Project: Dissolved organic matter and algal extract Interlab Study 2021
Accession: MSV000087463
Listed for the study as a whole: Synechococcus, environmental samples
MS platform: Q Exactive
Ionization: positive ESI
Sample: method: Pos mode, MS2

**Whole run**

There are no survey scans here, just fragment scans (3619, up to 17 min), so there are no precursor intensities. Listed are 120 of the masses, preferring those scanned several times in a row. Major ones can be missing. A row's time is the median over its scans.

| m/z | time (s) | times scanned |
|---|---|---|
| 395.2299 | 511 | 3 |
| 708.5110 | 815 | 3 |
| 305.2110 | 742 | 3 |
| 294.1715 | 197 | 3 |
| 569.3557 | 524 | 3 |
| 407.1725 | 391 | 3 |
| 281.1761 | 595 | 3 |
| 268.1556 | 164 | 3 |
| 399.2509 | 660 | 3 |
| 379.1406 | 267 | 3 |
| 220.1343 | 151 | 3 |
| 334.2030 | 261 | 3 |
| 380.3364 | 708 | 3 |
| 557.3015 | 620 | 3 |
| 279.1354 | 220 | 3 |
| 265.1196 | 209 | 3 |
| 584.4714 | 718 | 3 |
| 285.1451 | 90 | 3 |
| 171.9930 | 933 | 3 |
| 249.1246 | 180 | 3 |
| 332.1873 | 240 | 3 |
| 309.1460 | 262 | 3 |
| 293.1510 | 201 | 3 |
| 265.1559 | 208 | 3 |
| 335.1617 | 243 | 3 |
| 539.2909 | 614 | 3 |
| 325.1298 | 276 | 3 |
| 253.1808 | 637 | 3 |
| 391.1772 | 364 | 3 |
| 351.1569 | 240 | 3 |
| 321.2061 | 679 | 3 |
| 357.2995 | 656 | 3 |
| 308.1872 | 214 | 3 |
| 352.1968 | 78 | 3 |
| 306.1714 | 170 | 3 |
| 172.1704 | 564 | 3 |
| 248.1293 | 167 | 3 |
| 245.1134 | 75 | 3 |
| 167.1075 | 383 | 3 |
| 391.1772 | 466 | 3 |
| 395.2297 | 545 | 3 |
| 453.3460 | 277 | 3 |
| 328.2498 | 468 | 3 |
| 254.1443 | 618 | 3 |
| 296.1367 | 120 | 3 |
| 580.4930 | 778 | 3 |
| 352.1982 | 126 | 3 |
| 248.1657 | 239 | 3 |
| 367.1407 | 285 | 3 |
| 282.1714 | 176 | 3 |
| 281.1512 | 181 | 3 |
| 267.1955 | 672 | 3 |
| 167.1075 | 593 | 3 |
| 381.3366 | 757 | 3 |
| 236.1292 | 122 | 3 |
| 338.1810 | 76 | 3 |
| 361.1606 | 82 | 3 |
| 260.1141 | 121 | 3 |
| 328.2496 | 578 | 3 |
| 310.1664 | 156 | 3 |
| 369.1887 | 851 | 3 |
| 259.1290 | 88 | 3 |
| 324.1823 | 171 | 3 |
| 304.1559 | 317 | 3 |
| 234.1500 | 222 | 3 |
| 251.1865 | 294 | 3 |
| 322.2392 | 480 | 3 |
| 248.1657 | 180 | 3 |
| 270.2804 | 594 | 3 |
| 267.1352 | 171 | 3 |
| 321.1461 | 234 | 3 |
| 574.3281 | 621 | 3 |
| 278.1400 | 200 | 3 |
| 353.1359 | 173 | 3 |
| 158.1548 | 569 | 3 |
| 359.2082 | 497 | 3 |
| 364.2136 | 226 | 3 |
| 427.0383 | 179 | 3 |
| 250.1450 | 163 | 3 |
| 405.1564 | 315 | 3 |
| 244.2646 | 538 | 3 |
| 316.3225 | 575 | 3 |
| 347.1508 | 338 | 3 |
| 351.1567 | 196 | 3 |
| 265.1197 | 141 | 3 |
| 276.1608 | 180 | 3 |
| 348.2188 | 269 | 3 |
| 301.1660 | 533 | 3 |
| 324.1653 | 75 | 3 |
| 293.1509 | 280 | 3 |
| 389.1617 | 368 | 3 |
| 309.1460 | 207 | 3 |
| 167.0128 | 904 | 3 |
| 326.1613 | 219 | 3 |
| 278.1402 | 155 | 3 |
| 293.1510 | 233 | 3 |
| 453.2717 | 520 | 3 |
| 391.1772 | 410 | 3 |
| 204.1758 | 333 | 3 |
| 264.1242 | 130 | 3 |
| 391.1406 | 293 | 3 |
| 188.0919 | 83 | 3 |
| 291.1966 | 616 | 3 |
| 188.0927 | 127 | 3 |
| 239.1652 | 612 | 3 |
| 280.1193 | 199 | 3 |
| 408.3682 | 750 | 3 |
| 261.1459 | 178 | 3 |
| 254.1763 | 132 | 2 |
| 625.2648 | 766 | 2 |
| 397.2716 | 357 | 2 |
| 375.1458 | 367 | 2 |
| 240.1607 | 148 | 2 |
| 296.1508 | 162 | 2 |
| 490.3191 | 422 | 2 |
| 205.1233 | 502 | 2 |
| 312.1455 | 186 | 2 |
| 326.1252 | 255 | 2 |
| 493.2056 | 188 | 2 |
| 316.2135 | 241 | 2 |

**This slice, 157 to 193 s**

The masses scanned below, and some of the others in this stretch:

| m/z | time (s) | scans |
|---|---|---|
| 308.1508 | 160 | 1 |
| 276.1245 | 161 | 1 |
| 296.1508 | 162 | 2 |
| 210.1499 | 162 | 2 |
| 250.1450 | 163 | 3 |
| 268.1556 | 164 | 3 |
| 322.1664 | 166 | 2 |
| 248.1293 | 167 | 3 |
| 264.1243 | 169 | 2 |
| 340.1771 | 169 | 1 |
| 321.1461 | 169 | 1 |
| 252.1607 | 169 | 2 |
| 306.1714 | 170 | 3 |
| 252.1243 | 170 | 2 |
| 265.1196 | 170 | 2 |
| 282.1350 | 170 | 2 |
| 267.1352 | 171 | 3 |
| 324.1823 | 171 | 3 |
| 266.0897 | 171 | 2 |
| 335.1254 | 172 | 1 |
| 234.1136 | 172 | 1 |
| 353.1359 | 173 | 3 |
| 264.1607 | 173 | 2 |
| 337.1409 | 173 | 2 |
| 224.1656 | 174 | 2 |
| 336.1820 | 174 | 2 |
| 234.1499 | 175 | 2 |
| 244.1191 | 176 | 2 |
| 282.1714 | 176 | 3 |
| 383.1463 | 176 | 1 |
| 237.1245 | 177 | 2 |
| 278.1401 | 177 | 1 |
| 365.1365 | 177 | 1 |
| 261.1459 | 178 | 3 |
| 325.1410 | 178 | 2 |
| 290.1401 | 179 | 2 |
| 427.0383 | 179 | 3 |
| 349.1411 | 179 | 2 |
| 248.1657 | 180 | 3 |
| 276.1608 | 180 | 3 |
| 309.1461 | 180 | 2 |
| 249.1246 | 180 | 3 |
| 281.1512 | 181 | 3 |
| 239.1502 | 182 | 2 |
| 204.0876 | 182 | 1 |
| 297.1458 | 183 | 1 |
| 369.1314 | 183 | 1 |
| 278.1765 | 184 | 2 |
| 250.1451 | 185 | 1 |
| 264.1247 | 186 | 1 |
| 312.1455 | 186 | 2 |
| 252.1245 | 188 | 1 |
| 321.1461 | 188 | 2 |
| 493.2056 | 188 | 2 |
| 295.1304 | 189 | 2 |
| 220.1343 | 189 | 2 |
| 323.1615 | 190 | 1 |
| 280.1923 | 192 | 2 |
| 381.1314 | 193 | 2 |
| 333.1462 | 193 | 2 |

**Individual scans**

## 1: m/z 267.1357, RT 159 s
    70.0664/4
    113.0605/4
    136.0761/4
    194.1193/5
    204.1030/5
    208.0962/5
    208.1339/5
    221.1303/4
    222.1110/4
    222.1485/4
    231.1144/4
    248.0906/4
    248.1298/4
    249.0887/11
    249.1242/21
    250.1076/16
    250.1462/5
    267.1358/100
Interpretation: Best ion formula, uncertain: C13H19N2O4+. Estimated probability 0.57.
Fragment ions:
- m/z 70.0664 C4H8N+
- m/z 113.0605 C6H9O2+
- m/z 136.0761 C8H10NO+
- m/z 194.1193 C11H16NO2+ loss of C2H3NO2
- m/z 204.1030 C12H14NO2+ loss of CH5NO2
- m/z 208.1339 C12H18NO2+ loss of CHNO2
- m/z 221.1303 C12H17N2O2+ loss of CH2O2
- m/z 231.1144 C13H15N2O2+ loss of 2 H2O
- m/z 249.1242 C13H17N2O3+ loss of H2O
- m/z 250.1076 C13H16NO4+ loss of NH3
- m/z 267.1358 C13H19N2O4+ precursor

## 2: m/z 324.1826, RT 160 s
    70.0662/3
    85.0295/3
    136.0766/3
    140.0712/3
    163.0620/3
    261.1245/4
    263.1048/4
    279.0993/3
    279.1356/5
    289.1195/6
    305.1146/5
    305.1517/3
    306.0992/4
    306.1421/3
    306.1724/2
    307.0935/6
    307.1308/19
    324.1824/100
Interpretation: Best ion formula, uncertain: C17H26NO5+.

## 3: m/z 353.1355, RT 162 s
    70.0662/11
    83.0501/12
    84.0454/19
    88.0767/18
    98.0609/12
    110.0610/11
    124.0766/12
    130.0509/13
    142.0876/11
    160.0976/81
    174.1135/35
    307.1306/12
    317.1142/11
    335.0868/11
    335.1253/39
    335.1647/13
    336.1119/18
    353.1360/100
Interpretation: The ion is C16H21N2O7+. Estimated probability 0.98.
Fragment ions:
- m/z 70.0662 C4H8N+
- m/z 83.0501 C5H7O+
- m/z 84.0454 C4H6NO+
- m/z 88.0767 C4H10NO+
- m/z 98.0609 C5H8NO+
- m/z 110.0610 C6H8NO+
- m/z 124.0766 C7H10NO+
- m/z 130.0509 C5H8NO3+
- m/z 142.0876 C7H12NO2+
- m/z 160.0976 C7H14NO3+
- m/z 174.1135 C8H16NO3+
- m/z 307.1306 C15H19N2O5+ loss of CH2O2
- m/z 317.1142 C16H17N2O5+ loss of 2 H2O
- m/z 335.1253 C16H19N2O6+ loss of H2O
- m/z 353.1360 C16H21N2O7+ precursor

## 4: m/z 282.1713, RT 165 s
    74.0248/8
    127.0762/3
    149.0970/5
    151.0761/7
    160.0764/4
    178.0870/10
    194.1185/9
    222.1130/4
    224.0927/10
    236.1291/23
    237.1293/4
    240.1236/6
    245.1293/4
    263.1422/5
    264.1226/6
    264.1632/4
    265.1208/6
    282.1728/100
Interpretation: The ion is C15H24NO4+. Estimated probability 1.00.
Fragment ions:
- m/z 74.0248 C2H4NO2+
- m/z 127.0762 C7H11O2+
- m/z 149.0970 C10H13O+
- m/z 151.0761 C9H11O2+
- m/z 178.0870 C10H12NO2+
- m/z 194.1185 C11H16NO2+ loss of C4H8O2
- m/z 222.1130 C12H16NO3+ loss of C3H8O
- m/z 224.0927 C11H14NO4+ loss of C4H10
- m/z 236.1291 C13H18NO3+ loss of C2H6O
- m/z 240.1236 C12H18NO4+ loss of C3H6
- m/z 282.1728 C15H24NO4+ precursor

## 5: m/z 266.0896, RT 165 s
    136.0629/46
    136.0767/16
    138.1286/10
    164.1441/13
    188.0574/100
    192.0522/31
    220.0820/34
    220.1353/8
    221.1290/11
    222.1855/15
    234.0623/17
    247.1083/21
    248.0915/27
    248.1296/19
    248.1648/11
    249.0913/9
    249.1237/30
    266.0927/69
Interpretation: C10H12N5O4+; most likely C10H11N5O4 as [M+H]+. No structure assigned. Estimated probability 0.95.
Fragment ions:
- m/z 136.0629 C5H6N5+
- m/z 136.0767 C8H10NO+
- m/z 188.0574 C8H6N5O+ loss of C2H6O3
- m/z 192.0522 C7H6N5O2+ loss of C3H6O2
- m/z 234.0623 C9H8N5O3+ loss of CH4O
- m/z 266.0927 C10H12N5O4+ precursor

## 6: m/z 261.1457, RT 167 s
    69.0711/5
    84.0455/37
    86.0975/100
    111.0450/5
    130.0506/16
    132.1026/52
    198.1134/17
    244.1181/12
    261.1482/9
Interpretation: Tentatively 2-[[(4S)-4-amino-4-carboxybutanoyl]amino]hexanoic acid, CCCCC(NC(=O)CCC(N)C(=O)O)C(=O)O or a related isomer (C11H20N2O5, [M+H]+). Estimated probability 0.51.
Fragment ions:
- m/z 69.0711 C5H9+
- m/z 84.0455 C4H6NO+
- m/z 86.0975 C5H12N+
- m/z 111.0450 C6H7O2+
- m/z 130.0506 C5H8NO3+
- m/z 132.1026 C6H14NO2+
- m/z 198.1134 C10H16NO3+ loss of CH5NO2
- m/z 261.1482 C11H21N2O5+ precursor

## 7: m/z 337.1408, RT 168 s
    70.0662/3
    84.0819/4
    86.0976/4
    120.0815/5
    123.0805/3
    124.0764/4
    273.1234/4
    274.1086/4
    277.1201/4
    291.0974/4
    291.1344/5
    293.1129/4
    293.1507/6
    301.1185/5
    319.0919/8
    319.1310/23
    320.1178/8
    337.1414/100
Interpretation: C16H21N2O6+; most likely C16H20N2O6 as [M+H]+. No structure assigned. Estimated probability 0.72.
Fragment ions:
- m/z 70.0662 C4H8N+
- m/z 84.0819 C5H10N+
- m/z 86.0976 C5H12N+
- m/z 120.0815 C8H10N+
- m/z 124.0764 C7H10NO+
- m/z 273.1234 C12H19NO6+•
- m/z 274.1086 C15H16NO4+ loss of CH5NO2
- m/z 277.1201 C14H17N2O4+ loss of C2H4O2
- m/z 291.1344 C15H19N2O4+ loss of CH2O2
- m/z 293.1507 C15H21N2O4+ loss of CO2
- m/z 319.1310 C16H19N2O5+ loss of H2O
- m/z 337.1414 C16H21N2O6+ precursor

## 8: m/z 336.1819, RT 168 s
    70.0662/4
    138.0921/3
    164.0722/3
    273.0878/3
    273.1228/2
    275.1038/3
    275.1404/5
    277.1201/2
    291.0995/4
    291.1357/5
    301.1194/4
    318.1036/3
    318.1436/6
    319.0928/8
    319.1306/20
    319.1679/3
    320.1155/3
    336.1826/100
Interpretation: By mass alone: 70.0662 C4H8N+. Commonly read as 70.0662 (proline immonium), though other structures fit.

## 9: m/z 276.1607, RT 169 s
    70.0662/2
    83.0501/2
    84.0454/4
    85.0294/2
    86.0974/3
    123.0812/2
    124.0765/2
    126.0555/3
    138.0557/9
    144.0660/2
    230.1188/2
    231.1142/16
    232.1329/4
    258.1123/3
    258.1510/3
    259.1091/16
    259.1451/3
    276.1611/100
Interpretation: Best ion formula, uncertain: C16H22NO3+. Estimated probability 0.68.
Fragment ions:
- m/z 70.0662 C4H8N+
- m/z 83.0501 C5H7O+
- m/z 84.0454 C4H6NO+
- m/z 85.0294 C4H5O2+
- m/z 86.0974 C5H12N+
- m/z 124.0765 C7H10NO+
- m/z 126.0555 C6H8NO2+
- m/z 138.0557 C7H8NO2+
- m/z 144.0660 C6H10NO3+
- m/z 230.1188 C14H16NO2+ loss of C2H6O
- m/z 258.1510 C16H20NO2+ loss of H2O
- m/z 276.1611 C16H22NO3+ precursor

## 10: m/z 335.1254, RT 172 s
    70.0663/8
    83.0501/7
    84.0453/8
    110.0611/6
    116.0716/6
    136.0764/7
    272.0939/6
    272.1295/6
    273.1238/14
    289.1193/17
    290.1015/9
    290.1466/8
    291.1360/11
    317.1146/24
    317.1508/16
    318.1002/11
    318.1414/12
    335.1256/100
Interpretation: Best ion formula, uncertain: C16H19N2O6+. Estimated probability 0.89.
Fragment ions:
- m/z 70.0663 C4H8N+
- m/z 83.0501 C5H7O+
- m/z 84.0453 C4H6NO+
- m/z 110.0611 C6H8NO+
- m/z 116.0716 C5H10NO2+
- m/z 136.0764 C8H10NO+
- m/z 272.0939 C15H14NO4+ loss of CH5NO2
- m/z 273.1238 C15H17N2O3+ loss of CH2O3
- m/z 289.1193 C15H17N2O4+ loss of CH2O2
- m/z 291.1360 C15H19N2O4+ loss of CO2
- m/z 317.1146 C16H17N2O5+ loss of H2O
- m/z 318.1002 C16H16NO6+ loss of NH3
- m/z 335.1256 C16H19N2O6+ precursor

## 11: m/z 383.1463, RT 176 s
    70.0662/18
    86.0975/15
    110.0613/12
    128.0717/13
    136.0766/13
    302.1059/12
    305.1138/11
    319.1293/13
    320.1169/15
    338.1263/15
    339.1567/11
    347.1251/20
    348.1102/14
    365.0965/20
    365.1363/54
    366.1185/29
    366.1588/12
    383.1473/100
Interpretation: Best ion formula, uncertain: C17H23N2O8+. A better scan would help confirm this. Estimated probability 0.79.
Fragment ions:
- m/z 70.0662 C4H8N+
- m/z 86.0975 C5H12N+
- m/z 110.0613 C6H8NO+
- m/z 128.0717 C6H10NO2+
- m/z 136.0766 C8H10NO+
- m/z 305.1138 C15H17N2O5+ loss of C2H6O3
- m/z 319.1293 C16H19N2O5+ loss of CH2O2 + H2O
- m/z 338.1263 C16H20NO7+ loss of CH3NO
- m/z 339.1567 C16H23N2O6+ loss of CO2
- m/z 347.1251 C17H19N2O6+ loss of 2 H2O
- m/z 348.1102 C17H18NO7+ loss of H2O + NH3
- m/z 365.1363 C17H21N2O7+ loss of H2O
- m/z 383.1473 C17H23N2O8+ precursor
Ranked candidates for C17H22N2O8 [M+H]+:
- 0.13 CC(=O)NC1C(Oc2cccc([N+](=O)[O-])c2)OC2COC(C)(C)OC2C1O
- 0.87 other

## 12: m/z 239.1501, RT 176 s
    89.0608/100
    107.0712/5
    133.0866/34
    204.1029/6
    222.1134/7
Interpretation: Best ion formula, uncertain: C10H23O6+. May be an in-source fragment. Estimated probability 0.88.
Fragment ions:
- m/z 89.0608 C4H9O2+
- m/z 107.0712 C4H11O3+

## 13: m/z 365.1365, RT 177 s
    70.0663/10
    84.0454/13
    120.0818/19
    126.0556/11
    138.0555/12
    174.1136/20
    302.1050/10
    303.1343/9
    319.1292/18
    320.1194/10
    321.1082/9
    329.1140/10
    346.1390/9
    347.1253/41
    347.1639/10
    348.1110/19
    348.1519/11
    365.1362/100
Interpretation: Best ion formula, uncertain: C17H21N2O7+. Estimated probability 0.88.
Fragment ions:
- m/z 70.0663 C4H8N+
- m/z 84.0454 C4H6NO+
- m/z 120.0818 C8H10N+
- m/z 126.0556 C6H8NO2+
- m/z 138.0555 C7H8NO2+
- m/z 174.1136 C8H16NO3+
- m/z 302.1050 C16H16NO5+ loss of CH5NO2
- m/z 303.1343 C16H19N2O4+ loss of CH2O3
- m/z 319.1292 C16H19N2O5+ loss of CH2O2
- m/z 329.1140 C17H17N2O5+ loss of 2 H2O
- m/z 347.1253 C17H19N2O6+ loss of H2O
- m/z 348.1110 C17H18NO7+ loss of NH3
- m/z 365.1362 C17H21N2O7+ precursor

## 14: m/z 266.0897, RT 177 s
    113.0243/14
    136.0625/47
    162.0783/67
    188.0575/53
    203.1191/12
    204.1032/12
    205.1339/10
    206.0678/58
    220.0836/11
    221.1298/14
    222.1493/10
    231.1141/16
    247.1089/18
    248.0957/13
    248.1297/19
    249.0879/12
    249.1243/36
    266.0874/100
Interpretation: C10H12N5O4+; most likely C10H11N5O4 as [M+H]+. No structure assigned. A better scan would help confirm this. Estimated probability 0.89.
Fragment ions:
- m/z 113.0243 C5H5O3+
- m/z 136.0625 C5H6N5+
- m/z 162.0783 C7H8N5+
- m/z 188.0575 C8H6N5O+ loss of C2H6O3
- m/z 206.0678 C8H8N5O2+ loss of C2H4O2
- m/z 220.0836 C9H10N5O2+ loss of CH2O2
- m/z 249.0879 C10H11N5O3+•
- m/z 266.0874 C10H12N5O4+ precursor

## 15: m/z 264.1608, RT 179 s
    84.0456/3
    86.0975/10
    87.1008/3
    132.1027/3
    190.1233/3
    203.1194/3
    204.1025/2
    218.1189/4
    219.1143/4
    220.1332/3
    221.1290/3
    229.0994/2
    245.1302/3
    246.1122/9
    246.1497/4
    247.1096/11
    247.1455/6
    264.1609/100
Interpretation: C15H22NO3+; most likely C15H21NO3 as [M+H]+. No structure assigned.

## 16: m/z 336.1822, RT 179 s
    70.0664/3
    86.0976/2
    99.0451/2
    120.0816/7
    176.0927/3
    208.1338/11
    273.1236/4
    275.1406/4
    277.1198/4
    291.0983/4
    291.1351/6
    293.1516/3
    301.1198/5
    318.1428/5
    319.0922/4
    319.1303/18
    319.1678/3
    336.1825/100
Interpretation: Best ion formula, uncertain: C18H26NO5+. The call may need more than this one scan.

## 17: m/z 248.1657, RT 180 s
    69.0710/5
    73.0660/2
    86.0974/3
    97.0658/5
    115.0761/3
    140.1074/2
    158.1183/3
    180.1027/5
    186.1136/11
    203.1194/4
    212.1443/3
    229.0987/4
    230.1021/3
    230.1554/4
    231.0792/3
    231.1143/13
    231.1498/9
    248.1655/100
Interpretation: Best ion formula, uncertain: C15H22NO2+.

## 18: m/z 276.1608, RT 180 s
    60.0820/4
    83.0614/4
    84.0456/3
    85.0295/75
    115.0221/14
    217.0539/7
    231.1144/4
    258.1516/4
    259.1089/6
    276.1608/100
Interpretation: Best ion formula, uncertain: C16H22NO3+. Estimated probability 0.81.
Fragment ions:
- m/z 60.0820 C3H10N+
- m/z 84.0456 C4H6NO+
- m/z 85.0295 C4H5O2+
- m/z 258.1516 C16H20NO2+ loss of H2O
- m/z 276.1608 C16H22NO3+ precursor

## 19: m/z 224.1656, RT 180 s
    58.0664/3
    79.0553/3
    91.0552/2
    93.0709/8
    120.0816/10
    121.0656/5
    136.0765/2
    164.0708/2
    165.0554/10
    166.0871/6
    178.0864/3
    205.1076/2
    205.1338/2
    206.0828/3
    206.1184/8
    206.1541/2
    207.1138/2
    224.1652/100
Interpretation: Best ion formula, uncertain: C13H22NO2+. Estimated probability 0.88.
Fragment ions:
- m/z 58.0664 C3H8N+
- m/z 79.0553 C6H7+
- m/z 91.0552 C7H7+
- m/z 93.0709 C7H9+
- m/z 120.0816 C8H10N+
- m/z 121.0656 C8H9O+
- m/z 136.0765 C8H10NO+ loss of C5H12O
- m/z 166.0871 C9H12NO2+ loss of C4H10
- m/z 224.1652 C13H22NO2+ precursor

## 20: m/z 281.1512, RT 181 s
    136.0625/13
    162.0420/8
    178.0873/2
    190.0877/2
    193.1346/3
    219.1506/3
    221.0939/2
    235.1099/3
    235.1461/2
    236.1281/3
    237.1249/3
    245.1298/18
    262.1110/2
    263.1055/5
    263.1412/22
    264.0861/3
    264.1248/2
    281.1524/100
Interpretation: Best ion formula, uncertain: C14H21N2O4+. Estimated probability 0.57.
Fragment ions:
- m/z 178.0873 C10H12NO2+
- m/z 190.0877 C11H12NO2+ loss of C3H9NO2
- m/z 193.1346 C11H17N2O+ loss of C3H4O3
- m/z 219.1506 C13H19N2O+ loss of CH2O3
- m/z 221.0939 C11H13N2O3+ loss of C3H8O
- m/z 235.1099 C12H15N2O3+ loss of C2H6O
- m/z 235.1461 C13H19N2O2+ loss of CH2O2
- m/z 237.1249 C12H17N2O3+ loss of C2H4O
- m/z 245.1298 C14H17N2O2+ loss of 2 H2O
- m/z 263.1412 C14H19N2O3+ loss of H2O
- m/z 264.1248 C14H18NO4+ loss of NH3
- m/z 281.1524 C14H21N2O4+ precursor

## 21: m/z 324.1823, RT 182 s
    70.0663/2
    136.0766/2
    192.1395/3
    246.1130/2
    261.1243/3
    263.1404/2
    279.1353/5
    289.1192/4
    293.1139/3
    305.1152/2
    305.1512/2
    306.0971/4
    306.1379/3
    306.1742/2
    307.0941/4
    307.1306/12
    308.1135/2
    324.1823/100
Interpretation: Best ion formula, uncertain: C17H26NO5+. This ion alone may not settle the call.

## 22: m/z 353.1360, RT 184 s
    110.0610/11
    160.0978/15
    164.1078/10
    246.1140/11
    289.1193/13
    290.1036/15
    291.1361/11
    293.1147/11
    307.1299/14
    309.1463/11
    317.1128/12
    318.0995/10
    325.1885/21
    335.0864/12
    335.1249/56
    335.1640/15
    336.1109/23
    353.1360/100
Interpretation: Best ion formula, uncertain: C16H21N2O7+. Estimated probability 0.85.
Fragment ions:
- m/z 110.0610 C6H8NO+
- m/z 160.0978 C7H14NO3+
- m/z 164.1078 C10H14NO+
- m/z 246.1140 C14H16NO3+
- m/z 289.1193 C15H17N2O4+ loss of CH2O2 + H2O
- m/z 290.1036 C15H16NO5+ loss of CH5NO2
- m/z 291.1361 C15H19N2O4+ loss of CH2O3
- m/z 293.1147 C14H17N2O5+ loss of C2H4O2
- m/z 307.1299 C15H19N2O5+ loss of CH2O2
- m/z 309.1463 C15H21N2O5+ loss of CO2
- m/z 318.0995 C16H16NO6+ loss of H2O + NH3
- m/z 335.1249 C16H19N2O6+ loss of H2O
- m/z 336.1109 C16H18NO7+ loss of NH3
- m/z 353.1360 C16H21N2O7+ precursor

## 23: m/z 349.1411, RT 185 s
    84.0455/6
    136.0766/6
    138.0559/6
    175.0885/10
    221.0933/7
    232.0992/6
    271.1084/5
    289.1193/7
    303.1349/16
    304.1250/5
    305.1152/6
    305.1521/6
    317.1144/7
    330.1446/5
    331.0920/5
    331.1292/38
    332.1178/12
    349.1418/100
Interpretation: C17H21N2O6+; most likely C17H20N2O6 as [M+H]+. No structure assigned. Estimated probability 0.83.
Fragment ions:
- m/z 84.0455 C4H6NO+
- m/z 136.0766 C8H10NO+
- m/z 138.0559 C7H8NO2+
- m/z 175.0885 C10H11N2O+
- m/z 221.0933 C11H13N2O3+
- m/z 232.0992 C13H14NO3+
- m/z 271.1084 C15H15N2O3+ loss of C2H6O3
- m/z 289.1193 C15H17N2O4+ loss of C2H4O2
- m/z 303.1349 C16H19N2O4+ loss of CH2O2
- m/z 305.1152 C15H17N2O5+ loss of C2H4O
- m/z 305.1521 C16H21N2O4+ loss of CO2
- m/z 317.1144 C16H17N2O5+ loss of CH4O
- m/z 331.1292 C17H19N2O5+ loss of H2O
- m/z 349.1418 C17H21N2O6+ precursor

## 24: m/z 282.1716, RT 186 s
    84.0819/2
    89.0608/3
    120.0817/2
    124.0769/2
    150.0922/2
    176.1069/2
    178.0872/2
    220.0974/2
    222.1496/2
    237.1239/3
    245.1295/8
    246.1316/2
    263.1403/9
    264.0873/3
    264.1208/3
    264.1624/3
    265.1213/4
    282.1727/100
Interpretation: Best ion formula, uncertain: C15H24NO4+.

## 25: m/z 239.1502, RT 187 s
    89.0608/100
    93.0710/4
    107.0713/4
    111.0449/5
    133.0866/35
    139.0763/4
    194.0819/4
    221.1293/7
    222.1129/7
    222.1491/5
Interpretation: C10H23O6+; most likely C10H22O6 as [M+H]+. No structure assigned. Estimated probability 0.89.
Fragment ions:
- m/z 89.0608 C4H9O2+
- m/z 93.0710 C7H9+
- m/z 107.0713 C4H11O3+
- m/z 111.0449 C6H7O2+
- m/z 139.0763 C8H11O2+
Ranked candidates for C10H22O6 [M+H]+:
- 0.43 pentaethylene glycol, OCCOCCOCCOCCOCCO
- 0.04 4-[2-[2-(2-hydroxyethoxy)ethoxy]ethoxy]butane-1,3-diol, OCCOCCOCCOCC(O)CCO
- 0.03 2-[2-[1-[2-(2-hydroxyethoxy)ethoxy]ethoxy]ethoxy]ethanol, CC(OCCOCCO)OCCOCCO
- 0.50 other

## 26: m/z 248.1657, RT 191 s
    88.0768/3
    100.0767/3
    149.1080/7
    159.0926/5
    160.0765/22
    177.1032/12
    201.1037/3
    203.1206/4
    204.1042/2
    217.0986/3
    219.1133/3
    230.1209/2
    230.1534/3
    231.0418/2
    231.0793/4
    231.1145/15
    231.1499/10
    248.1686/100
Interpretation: By mass alone: 100.0767 C5H10NO+, 88.0768 C4H10NO+.

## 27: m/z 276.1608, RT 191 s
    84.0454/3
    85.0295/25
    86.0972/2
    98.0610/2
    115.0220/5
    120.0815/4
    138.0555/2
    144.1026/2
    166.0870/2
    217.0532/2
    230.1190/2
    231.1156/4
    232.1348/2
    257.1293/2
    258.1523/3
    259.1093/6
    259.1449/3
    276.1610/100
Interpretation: Best ion formula, uncertain: C16H22NO3+. Estimated probability 0.67.
Fragment ions:
- m/z 84.0454 C4H6NO+
- m/z 85.0295 C4H5O2+
- m/z 86.0972 C5H12N+
- m/z 98.0610 C5H8NO+
- m/z 120.0815 C8H10N+
- m/z 138.0555 C7H8NO2+
- m/z 144.1026 C7H14NO2+
- m/z 166.0870 C9H12NO2+
- m/z 230.1190 C14H16NO2+ loss of C2H6O
- m/z 232.1348 C14H18NO2+ loss of C2H4O
- m/z 276.1610 C16H22NO3+ precursor

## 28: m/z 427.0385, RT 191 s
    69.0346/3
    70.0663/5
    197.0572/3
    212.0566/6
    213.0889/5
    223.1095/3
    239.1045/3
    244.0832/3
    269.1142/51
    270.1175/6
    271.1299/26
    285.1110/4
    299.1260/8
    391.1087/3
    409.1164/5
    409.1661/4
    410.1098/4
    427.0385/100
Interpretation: By mass alone: 70.0663 C4H8N+, 69.0346 C4H5O+.

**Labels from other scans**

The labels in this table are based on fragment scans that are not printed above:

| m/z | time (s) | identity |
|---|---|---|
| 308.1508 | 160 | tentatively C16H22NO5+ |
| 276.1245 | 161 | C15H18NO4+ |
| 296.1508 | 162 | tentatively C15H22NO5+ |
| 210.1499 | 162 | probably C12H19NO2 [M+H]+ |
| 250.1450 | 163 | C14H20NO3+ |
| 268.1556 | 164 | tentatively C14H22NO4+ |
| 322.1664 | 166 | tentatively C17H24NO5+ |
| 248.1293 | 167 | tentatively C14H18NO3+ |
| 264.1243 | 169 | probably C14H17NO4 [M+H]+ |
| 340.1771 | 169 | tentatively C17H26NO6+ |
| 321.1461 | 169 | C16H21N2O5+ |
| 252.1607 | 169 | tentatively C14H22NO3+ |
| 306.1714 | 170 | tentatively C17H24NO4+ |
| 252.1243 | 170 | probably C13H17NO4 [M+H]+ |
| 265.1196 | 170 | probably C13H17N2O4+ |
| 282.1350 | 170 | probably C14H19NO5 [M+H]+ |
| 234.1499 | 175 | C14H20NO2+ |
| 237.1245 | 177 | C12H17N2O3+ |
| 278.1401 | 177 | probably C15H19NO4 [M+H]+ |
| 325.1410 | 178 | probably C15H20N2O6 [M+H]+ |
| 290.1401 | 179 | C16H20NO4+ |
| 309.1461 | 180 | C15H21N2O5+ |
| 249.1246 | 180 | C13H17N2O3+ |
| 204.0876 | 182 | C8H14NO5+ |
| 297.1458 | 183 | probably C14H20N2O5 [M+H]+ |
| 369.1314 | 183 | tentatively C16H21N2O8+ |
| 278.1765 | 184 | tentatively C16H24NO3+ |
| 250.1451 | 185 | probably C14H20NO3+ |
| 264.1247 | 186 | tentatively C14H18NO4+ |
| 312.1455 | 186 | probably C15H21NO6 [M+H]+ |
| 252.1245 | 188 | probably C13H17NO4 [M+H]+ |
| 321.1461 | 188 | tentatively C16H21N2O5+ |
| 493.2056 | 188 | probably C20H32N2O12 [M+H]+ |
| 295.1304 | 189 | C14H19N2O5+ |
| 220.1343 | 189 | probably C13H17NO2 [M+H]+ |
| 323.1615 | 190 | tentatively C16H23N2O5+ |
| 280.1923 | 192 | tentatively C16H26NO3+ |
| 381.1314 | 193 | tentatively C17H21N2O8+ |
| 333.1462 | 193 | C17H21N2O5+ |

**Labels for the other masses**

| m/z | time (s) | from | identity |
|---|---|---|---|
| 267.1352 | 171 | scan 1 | tentatively C13H19N2O4+ |
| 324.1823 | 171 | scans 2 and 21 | tentatively C17H26NO5+ |
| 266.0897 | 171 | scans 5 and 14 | probably C10H11N5O4 [M+H]+ |
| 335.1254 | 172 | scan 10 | tentatively C16H19N2O6+ |
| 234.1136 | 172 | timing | probably [M+H-H2O]+ of the molecule that gives 252.1243 (C13H17NO4) |
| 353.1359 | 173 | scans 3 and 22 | C16H21N2O7+ |
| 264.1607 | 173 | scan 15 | probably C15H21NO3 [M+H]+ |
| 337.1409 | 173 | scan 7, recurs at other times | probably C16H20N2O6 [M+H]+ (perhaps background, or a peak's tail) |
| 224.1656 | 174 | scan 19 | tentatively C13H22NO2+ |
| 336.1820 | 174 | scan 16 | tentatively C18H26NO5+ |
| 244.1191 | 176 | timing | probably [M+H-NH3]+ of the molecule that gives 261.1459 (C11H20N2O5) |
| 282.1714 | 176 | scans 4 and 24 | C15H24NO4+ |
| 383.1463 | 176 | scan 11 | tentatively C17H23N2O8+ |
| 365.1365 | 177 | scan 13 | tentatively C17H21N2O7+ |
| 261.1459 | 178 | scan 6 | tentatively 2-[[(4S)-4-amino-4-carboxybutanoyl]amino]hexanoic acid or an isomer, C11H20N2O5 [M+H]+ |
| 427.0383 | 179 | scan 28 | not assigned |
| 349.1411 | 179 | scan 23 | probably C17H20N2O6 [M+H]+ |
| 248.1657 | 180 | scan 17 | tentatively C15H22NO2+ |
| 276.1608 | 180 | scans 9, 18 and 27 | tentatively C16H22NO3+ |
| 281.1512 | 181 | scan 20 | tentatively C14H21N2O4+ |
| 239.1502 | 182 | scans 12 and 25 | probably C10H22O6 [M+H]+, in a PEG-type series, so probably a contaminant |

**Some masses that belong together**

- At 170 s, 2 masses probably come from one molecule, C13H17NO4: 252.1243 [M+H]+ and 234.1136 [M+H-H2O]+.
- At 178 s, 2 masses probably come from one molecule, tentatively 2-[[(4S)-4-amino-4-carboxybutanoyl]amino]hexanoic acid or an isomer (C11H20N2O5): 261.1459 [M+H]+ and 244.1191 [M+H-NH3]+.